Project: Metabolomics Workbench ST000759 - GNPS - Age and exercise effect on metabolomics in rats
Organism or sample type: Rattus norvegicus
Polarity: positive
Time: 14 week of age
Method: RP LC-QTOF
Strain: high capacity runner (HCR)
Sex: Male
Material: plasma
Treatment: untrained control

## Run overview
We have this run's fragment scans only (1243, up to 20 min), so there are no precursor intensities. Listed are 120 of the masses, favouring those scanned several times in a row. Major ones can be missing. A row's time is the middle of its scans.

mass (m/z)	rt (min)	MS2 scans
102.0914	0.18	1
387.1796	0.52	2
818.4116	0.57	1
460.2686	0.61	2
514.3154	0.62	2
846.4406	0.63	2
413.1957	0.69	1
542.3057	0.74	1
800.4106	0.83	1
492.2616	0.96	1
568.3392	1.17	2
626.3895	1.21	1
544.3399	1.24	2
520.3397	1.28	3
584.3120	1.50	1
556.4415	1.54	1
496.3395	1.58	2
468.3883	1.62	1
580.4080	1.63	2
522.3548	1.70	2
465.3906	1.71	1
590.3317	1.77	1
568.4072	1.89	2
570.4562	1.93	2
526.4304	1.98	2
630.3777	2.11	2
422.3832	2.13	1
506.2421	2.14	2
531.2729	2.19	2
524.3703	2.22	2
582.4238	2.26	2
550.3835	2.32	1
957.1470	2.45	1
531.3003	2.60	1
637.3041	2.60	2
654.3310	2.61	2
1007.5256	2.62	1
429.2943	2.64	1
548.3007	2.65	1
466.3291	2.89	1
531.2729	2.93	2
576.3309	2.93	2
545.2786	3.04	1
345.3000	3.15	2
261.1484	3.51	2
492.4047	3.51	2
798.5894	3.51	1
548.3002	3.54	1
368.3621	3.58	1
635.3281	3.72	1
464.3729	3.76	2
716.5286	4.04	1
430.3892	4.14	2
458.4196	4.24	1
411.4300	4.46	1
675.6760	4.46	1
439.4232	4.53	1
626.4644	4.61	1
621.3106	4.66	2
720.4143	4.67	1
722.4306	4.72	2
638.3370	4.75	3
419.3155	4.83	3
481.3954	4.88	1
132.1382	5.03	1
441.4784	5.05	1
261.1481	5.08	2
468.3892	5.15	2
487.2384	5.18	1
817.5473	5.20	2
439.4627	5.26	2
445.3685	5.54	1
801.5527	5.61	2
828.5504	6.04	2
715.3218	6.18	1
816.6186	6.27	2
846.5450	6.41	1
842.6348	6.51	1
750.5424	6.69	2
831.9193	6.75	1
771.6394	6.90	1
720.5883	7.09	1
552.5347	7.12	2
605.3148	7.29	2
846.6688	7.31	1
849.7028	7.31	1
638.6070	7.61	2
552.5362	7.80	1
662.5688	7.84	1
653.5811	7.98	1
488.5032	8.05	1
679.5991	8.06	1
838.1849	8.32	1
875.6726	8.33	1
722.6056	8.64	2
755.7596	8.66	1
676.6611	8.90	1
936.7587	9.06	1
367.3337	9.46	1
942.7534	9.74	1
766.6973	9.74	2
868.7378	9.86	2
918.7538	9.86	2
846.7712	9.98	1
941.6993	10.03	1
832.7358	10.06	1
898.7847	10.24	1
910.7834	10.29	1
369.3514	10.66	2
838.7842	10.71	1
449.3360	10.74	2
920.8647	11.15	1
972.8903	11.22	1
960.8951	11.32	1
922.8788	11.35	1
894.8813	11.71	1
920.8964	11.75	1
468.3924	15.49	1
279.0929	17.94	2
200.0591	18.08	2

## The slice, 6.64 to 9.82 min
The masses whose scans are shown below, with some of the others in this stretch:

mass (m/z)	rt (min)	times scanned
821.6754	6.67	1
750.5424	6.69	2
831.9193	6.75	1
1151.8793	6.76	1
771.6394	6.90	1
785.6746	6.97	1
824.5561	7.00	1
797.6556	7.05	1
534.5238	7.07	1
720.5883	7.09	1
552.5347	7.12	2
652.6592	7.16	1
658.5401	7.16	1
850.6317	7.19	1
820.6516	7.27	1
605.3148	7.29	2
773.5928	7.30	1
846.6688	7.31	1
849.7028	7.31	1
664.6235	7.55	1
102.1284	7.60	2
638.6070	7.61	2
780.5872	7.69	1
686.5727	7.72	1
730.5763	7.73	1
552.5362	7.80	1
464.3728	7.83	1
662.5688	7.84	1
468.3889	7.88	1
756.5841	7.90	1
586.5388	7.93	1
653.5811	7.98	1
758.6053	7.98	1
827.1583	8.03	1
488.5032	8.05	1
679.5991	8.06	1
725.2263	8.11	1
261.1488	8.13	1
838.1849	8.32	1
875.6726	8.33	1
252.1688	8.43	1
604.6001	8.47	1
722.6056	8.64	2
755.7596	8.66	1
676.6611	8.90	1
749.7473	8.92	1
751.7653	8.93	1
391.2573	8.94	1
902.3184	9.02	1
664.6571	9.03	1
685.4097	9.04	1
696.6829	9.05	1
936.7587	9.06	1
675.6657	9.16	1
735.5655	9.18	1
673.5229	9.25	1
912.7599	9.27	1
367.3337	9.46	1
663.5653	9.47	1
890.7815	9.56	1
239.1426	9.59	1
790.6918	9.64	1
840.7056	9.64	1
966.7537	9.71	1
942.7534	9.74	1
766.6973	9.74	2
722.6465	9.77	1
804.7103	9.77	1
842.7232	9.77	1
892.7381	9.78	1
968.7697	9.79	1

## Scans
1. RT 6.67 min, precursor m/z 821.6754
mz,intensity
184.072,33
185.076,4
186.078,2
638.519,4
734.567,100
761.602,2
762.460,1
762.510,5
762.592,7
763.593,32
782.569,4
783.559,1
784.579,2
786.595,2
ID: The ion is C45H94N2O8P+.
Assigned peaks:
  734.567 = C40H81NO8P+
  763.593 = C41H84N2O8P+

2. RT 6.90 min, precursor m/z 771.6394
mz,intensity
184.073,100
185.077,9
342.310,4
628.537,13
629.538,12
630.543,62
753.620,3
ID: SM 39:2;O2, C44H87N2O6P, [M+H]+; sphingomyelin by its class-specific fragments.
Assigned peaks:
  184.073 = C5H15NO4P+
  629.538 = C36H74N2O4P+

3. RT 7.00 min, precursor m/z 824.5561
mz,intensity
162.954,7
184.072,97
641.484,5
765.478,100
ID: Tentative composition C44H84KNO8P+. This ion alone may not settle the call.

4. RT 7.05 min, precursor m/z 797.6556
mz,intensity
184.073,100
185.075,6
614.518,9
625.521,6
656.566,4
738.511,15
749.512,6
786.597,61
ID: The ion is C46H90N2O6P+. Likely class: Sphingolipids.
Assigned peaks:
  184.073 = C5H15NO4P+

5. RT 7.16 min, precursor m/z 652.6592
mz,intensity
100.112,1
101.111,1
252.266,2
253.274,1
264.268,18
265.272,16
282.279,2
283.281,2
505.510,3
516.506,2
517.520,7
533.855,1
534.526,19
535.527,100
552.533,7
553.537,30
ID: Likely inorganic or metal-containing ion.

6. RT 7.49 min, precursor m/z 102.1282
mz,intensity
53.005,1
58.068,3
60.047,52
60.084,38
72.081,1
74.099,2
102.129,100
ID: Tentative composition C6H16N+.

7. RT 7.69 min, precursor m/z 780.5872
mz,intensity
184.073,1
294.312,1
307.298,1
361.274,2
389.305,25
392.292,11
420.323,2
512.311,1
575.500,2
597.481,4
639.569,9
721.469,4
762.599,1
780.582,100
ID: [M+H]+ of C45H82NO7P. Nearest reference: PE O-40:5; the fit is partial. Sum composition; the individual chains are not resolved. (ether phosphatidylethanolamine).
Assigned peaks:
  307.298 = C21H39O+
  389.305 = C25H41O3+
  392.292 = C20H43NO4P+
  639.569 = C43H75O3+
  780.582 = precursor

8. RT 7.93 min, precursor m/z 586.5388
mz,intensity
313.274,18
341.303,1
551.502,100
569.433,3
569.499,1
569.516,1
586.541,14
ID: Ion C35H72NO5+, likely [M+NH4]+ of C35H68O5; structure open. Likely class: Glycerolipids.
Assigned peaks:
  313.274 = C19H37O3+
  551.502 = C35H67O4+
  586.541 = precursor

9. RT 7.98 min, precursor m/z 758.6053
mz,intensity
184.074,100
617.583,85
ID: The ion is C43H85NO7P+. Likely class: Glycerophospholipids.
Assigned peaks:
  184.074 = C5H15NO4P+

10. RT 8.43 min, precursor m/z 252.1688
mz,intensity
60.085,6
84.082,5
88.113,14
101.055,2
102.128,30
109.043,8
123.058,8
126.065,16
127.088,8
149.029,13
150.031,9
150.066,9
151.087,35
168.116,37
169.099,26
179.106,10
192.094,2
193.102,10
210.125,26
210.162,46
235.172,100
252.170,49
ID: Fragments with one fitting formula: 102.128 C6H16N+, 88.113 C5H14N+. No formula scored well. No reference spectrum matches.

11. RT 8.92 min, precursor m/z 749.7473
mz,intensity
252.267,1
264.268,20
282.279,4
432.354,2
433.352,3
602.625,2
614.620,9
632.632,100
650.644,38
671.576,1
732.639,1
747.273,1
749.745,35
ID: [M+NH4]+ of Cer 48:2;O2, C48H93NO3.
Assigned peaks:
  264.268 = C18H34N+
  632.632 = C42H82NO2+
  650.644 = C42H84NO3+
  749.745 = precursor

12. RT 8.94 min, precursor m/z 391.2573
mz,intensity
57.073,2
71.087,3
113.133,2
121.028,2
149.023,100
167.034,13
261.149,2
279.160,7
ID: Ranked ion formulas (unconfirmed): C22H35N2O4+ 0.27. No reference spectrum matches.

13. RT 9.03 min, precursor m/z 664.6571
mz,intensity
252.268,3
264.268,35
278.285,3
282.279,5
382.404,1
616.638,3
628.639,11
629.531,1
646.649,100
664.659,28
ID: [M+H]+ of Cer 18:1;O2/25:0, C43H85NO3 (rule-based lipid annotation).
Assigned peaks:
  264.268 = C18H34N+
  282.279 = C18H36NO+
  628.639 = C43H82NO+
  646.649 = C43H84NO2+
  664.659 = precursor

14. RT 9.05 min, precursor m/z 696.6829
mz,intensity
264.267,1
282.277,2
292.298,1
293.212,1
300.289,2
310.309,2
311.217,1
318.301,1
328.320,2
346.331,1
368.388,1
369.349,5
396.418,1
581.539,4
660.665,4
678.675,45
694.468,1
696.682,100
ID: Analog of Cer 42:0;O2; mass difference +44.0262, +C2H4O. That gives C44H89NO4 ([M+H]+). The scaffold is a hypothesis.
Assigned peaks:
  264.267 = C18H34N+
  300.289 = C18H38NO2+
  310.309 = C20H40NO+
  328.320 = C20H42NO2+
  346.331 = C20H44NO3+
  368.388 = C24H50NO+
  396.418 = C26H54NO+
  660.665 = C44H86NO2+
  678.675 = C44H88NO3+
  696.682 = precursor

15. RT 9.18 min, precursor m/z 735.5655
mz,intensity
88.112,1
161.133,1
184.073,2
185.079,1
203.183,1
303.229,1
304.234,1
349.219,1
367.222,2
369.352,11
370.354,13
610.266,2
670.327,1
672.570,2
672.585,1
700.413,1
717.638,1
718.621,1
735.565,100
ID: Tentative composition C49H76NaO3+. This ion alone may not settle the call.

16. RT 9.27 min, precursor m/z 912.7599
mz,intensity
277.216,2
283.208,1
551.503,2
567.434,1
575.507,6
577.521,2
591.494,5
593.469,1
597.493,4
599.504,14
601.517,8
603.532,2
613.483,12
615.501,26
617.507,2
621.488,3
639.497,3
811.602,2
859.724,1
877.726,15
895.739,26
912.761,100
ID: The ion is C57H102NO7+. Likely class: Glycerolipids.
Assigned peaks:
  277.216 = C18H29O2+
  551.503 = C35H67O4+
  577.521 = C37H69O4+
  599.504 = C39H67O4+
  601.517 = C39H69O4+
  613.483 = C39H65O5+
  615.501 = C39H67O5+
  639.497 = C41H67O5+
  877.726 = C57H97O6+
  895.739 = C57H99O7+
  912.761 = precursor

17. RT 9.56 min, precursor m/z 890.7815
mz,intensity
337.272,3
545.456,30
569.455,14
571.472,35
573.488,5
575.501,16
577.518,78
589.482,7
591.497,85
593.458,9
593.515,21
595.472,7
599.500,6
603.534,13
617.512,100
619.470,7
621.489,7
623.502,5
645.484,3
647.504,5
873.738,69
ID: The ion is C55H104NO7+. Likely class: Glycerolipids.
Assigned peaks:
  545.456 = C35H61O4+
  573.488 = C37H65O4+
  575.501 = C37H67O4+
  577.518 = C37H69O4+
  589.482 = C37H65O5+
  591.497 = C37H67O5+
  593.515 = C37H69O5+
  603.534 = C39H71O4+
  617.512 = C39H69O5+

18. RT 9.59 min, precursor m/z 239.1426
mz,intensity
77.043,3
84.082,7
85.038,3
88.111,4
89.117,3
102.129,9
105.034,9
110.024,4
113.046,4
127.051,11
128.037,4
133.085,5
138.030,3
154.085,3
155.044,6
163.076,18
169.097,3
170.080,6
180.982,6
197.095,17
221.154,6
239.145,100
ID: Fragments with one fitting formula: 102.129 C6H16N+. No formula scored well. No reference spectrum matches.

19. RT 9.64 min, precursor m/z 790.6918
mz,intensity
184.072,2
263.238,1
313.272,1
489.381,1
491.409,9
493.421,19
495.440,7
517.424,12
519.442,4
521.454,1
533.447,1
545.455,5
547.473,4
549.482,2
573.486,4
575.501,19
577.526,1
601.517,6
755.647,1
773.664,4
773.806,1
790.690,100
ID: [M+NH4]+ of TG 46:3, C49H88O6 (rule-based lipid annotation).
Assigned peaks:
  491.409 = C31H55O4+
  495.440 = C31H59O4+
  517.424 = C33H57O4+
  519.442 = C33H59O4+
  521.454 = C33H61O4+
  545.455 = C35H61O4+
  547.473 = C35H63O4+
  573.486 = C37H65O4+
  575.501 = C37H67O4+
  601.517 = C39H69O4+
  773.664 = C49H89O6+
  790.690 = precursor

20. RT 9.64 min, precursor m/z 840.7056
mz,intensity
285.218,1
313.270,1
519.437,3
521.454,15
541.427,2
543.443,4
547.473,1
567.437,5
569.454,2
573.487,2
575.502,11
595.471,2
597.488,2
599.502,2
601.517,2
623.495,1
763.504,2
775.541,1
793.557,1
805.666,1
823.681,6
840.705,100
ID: Lipid: TG 50:6 (C53H90O6, [M+NH4]+). Only the total of carbons and double bonds is known.
Assigned peaks:
  521.454 = C33H61O4+
  541.427 = C35H57O4+
  543.443 = C35H59O4+
  547.473 = C35H63O4+
  569.454 = C37H61O4+
  573.487 = C37H65O4+
  575.502 = C37H67O4+
  595.471 = C39H63O4+
  597.488 = C39H65O4+
  599.502 = C39H67O4+
  601.517 = C39H69O4+
  823.681 = C53H91O6+
  840.705 = precursor

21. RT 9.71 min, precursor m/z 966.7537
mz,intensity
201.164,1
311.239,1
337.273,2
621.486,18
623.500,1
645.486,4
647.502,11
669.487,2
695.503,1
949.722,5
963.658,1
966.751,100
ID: [M+NH4]+ of TG 60:13, C63H96O6 (rule-based lipid annotation). Only the total of carbons and double bonds is known.
Assigned peaks:
  337.273 = C21H37O3+
  621.486 = C41H65O4+
  645.486 = C43H65O4+
  647.502 = C43H67O4+
  669.487 = C45H65O4+
  695.503 = C47H67O4+
  966.751 = precursor

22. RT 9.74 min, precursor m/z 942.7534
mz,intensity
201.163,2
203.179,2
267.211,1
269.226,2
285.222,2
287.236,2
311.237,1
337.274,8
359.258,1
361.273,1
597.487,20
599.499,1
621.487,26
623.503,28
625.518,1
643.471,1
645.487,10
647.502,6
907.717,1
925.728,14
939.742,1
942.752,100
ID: Level 3: TG 58:11 | C61H96O6 | [M+NH4]+.
Assigned peaks:
  201.163 = C15H21+
  203.179 = C15H23+
  267.211 = C20H27+
  269.226 = C20H29+
  285.222 = C20H29O+
  287.236 = C20H31O+
  337.274 = C21H37O3+
  597.487 = C39H65O4+
  621.487 = C41H65O4+
  623.503 = C41H67O4+
  645.487 = C43H65O4+
  647.502 = C43H67O4+
  907.717 = C61H95O5+
  925.728 = C61H97O6+
  942.752 = precursor

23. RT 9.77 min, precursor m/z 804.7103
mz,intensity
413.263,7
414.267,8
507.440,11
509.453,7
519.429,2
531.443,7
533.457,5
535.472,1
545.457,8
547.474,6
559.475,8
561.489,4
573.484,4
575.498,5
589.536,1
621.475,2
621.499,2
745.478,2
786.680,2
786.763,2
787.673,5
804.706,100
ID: triacylglycerol; TG 47:3; C50H90O6; [M+NH4]+.
Assigned peaks:
  507.440 = C32H59O4+
  519.429 = C32H57NO4+•
  531.443 = C34H59O4+
  533.457 = C34H61O4+
  535.472 = C34H63O4+
  545.457 = C35H61O4+
  547.474 = C35H63O4+
  559.475 = C36H63O4+
  561.489 = C36H65O4+
  621.499 = C37H67NO6+•
  804.706 = precursor

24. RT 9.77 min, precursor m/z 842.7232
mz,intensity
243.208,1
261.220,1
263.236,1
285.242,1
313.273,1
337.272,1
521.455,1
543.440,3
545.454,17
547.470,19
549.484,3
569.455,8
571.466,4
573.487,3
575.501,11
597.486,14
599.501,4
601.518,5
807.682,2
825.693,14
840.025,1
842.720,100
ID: Lipid: TG 50:5 (C53H92O6, [M+NH4]+). Sum composition; the individual chains are not resolved.
Assigned peaks:
  261.220 = C18H29O+
  285.242 = C17H33O3+
  521.455 = C33H61O4+
  543.440 = C35H59O4+
  545.454 = C35H61O4+
  547.470 = C35H63O4+
  569.455 = C37H61O4+
  573.487 = C37H65O4+
  575.501 = C37H67O4+
  597.486 = C39H65O4+
  599.501 = C39H67O4+
  601.518 = C39H69O4+
  842.720 = precursor

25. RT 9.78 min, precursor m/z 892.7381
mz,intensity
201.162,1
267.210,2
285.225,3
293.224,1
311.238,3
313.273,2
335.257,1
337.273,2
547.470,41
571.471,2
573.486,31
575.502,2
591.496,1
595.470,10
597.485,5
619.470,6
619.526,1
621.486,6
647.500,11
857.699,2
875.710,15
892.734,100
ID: triacylglycerol; TG 54:8; C57H94O6; [M+NH4]+.
Assigned peaks:
  311.238 = C22H31O+
  337.273 = C21H37O3+
  547.470 = C35H63O4+
  571.471 = C37H63O4+
  573.486 = C37H65O4+
  575.502 = C37H67O4+
  595.470 = C39H63O4+
  597.485 = C39H65O4+
  619.470 = C41H63O4+
  621.486 = C41H65O4+
  647.500 = C43H67O4+
  857.699 = C57H93O5+
  875.710 = C57H95O6+
  892.734 = precursor

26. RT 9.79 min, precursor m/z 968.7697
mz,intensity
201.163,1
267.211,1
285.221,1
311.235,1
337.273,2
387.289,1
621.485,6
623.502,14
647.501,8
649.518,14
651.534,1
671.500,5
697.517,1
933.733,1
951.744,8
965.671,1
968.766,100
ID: [M+NH4]+ of TG 60:12, C63H98O6 (rule-based lipid annotation).
Assigned peaks:
  267.211 = C20H27+
  285.221 = C20H29O+
  337.273 = C21H37O3+
  387.289 = C25H39O3+
  623.502 = C41H67O4+
  647.501 = C43H67O4+
  649.518 = C43H69O4+
  671.500 = C45H67O4+
  951.744 = C63H99O6+
  968.766 = precursor

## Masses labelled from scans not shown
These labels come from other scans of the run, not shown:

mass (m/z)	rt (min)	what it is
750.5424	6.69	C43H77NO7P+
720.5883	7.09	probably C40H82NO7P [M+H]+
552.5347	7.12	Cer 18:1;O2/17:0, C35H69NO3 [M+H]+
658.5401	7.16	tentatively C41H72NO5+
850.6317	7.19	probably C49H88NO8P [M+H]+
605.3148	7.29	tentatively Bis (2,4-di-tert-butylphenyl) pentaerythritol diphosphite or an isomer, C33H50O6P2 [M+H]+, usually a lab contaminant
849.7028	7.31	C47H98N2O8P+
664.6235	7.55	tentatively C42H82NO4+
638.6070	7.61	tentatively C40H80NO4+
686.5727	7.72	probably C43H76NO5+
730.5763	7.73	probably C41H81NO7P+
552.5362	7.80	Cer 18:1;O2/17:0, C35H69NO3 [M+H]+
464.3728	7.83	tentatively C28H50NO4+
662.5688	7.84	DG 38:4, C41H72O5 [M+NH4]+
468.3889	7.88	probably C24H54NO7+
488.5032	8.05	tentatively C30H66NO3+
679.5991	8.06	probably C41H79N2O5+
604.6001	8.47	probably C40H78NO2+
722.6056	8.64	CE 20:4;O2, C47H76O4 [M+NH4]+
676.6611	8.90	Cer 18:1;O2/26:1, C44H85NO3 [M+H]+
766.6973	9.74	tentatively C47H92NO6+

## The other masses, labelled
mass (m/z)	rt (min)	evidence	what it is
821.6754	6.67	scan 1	C45H94N2O8P+
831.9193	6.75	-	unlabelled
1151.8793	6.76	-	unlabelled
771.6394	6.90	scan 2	SM 39:2;O2, C44H87N2O6P [M+H]+
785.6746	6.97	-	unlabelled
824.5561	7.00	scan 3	tentatively C44H84KNO8P+
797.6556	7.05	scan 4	C46H90N2O6P+
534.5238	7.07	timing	probably [M+H-H2O]+ of the molecule that gives 552.5347 (Cer 18:1;O2/17:0)
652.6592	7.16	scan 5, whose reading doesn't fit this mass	unlabelled
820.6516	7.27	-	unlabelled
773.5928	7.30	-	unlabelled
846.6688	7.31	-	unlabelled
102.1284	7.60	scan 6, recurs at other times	tentatively C6H16N+ (perhaps background, or a peak's tail)
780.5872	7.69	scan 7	tentatively PE O-40:5 or an isomer, C45H82NO7P [M+H]+
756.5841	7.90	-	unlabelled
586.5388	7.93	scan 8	probably C35H68O5 [M+NH4]+
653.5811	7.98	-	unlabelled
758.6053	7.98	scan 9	C43H85NO7P+
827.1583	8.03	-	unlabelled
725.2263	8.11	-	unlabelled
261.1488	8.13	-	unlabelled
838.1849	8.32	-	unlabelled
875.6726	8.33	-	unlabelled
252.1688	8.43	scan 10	unlabelled
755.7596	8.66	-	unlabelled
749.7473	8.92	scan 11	Cer 48:2;O2, C48H93NO3 [M+NH4]+
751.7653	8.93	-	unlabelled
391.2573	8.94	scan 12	unlabelled
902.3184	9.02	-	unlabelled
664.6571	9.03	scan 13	Cer 18:1;O2/25:0, C43H85NO3 [M+H]+
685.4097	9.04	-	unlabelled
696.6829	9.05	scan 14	probably C44H89NO4 [M+H]+
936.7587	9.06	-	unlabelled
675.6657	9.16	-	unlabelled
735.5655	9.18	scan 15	tentatively C49H76NaO3+
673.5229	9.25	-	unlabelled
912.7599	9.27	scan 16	C57H102NO7+
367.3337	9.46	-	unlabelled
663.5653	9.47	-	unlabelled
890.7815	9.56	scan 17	C55H104NO7+
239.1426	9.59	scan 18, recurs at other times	unlabelled (perhaps background, or a peak's tail)
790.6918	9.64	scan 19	TG 46:3, C49H88O6 [M+NH4]+
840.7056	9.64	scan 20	TG 50:6, C53H90O6 [M+NH4]+
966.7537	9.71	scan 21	TG 60:13, C63H96O6 [M+NH4]+
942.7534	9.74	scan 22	TG 58:11, C61H96O6 [M+NH4]+
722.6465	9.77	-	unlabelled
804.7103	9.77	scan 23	TG 47:3, C50H90O6 [M+NH4]+
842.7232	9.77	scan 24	TG 50:5, C53H92O6 [M+NH4]+
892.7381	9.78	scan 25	TG 54:8, C57H94O6 [M+NH4]+
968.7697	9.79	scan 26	TG 60:12, C63H98O6 [M+NH4]+

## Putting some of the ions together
- At 7.12 min, 2 masses probably come from one molecule, Cer 18:1;O2/17:0 (C35H69NO3): 552.5347 [M+H]+ and 534.5238 [M+H-H2O]+.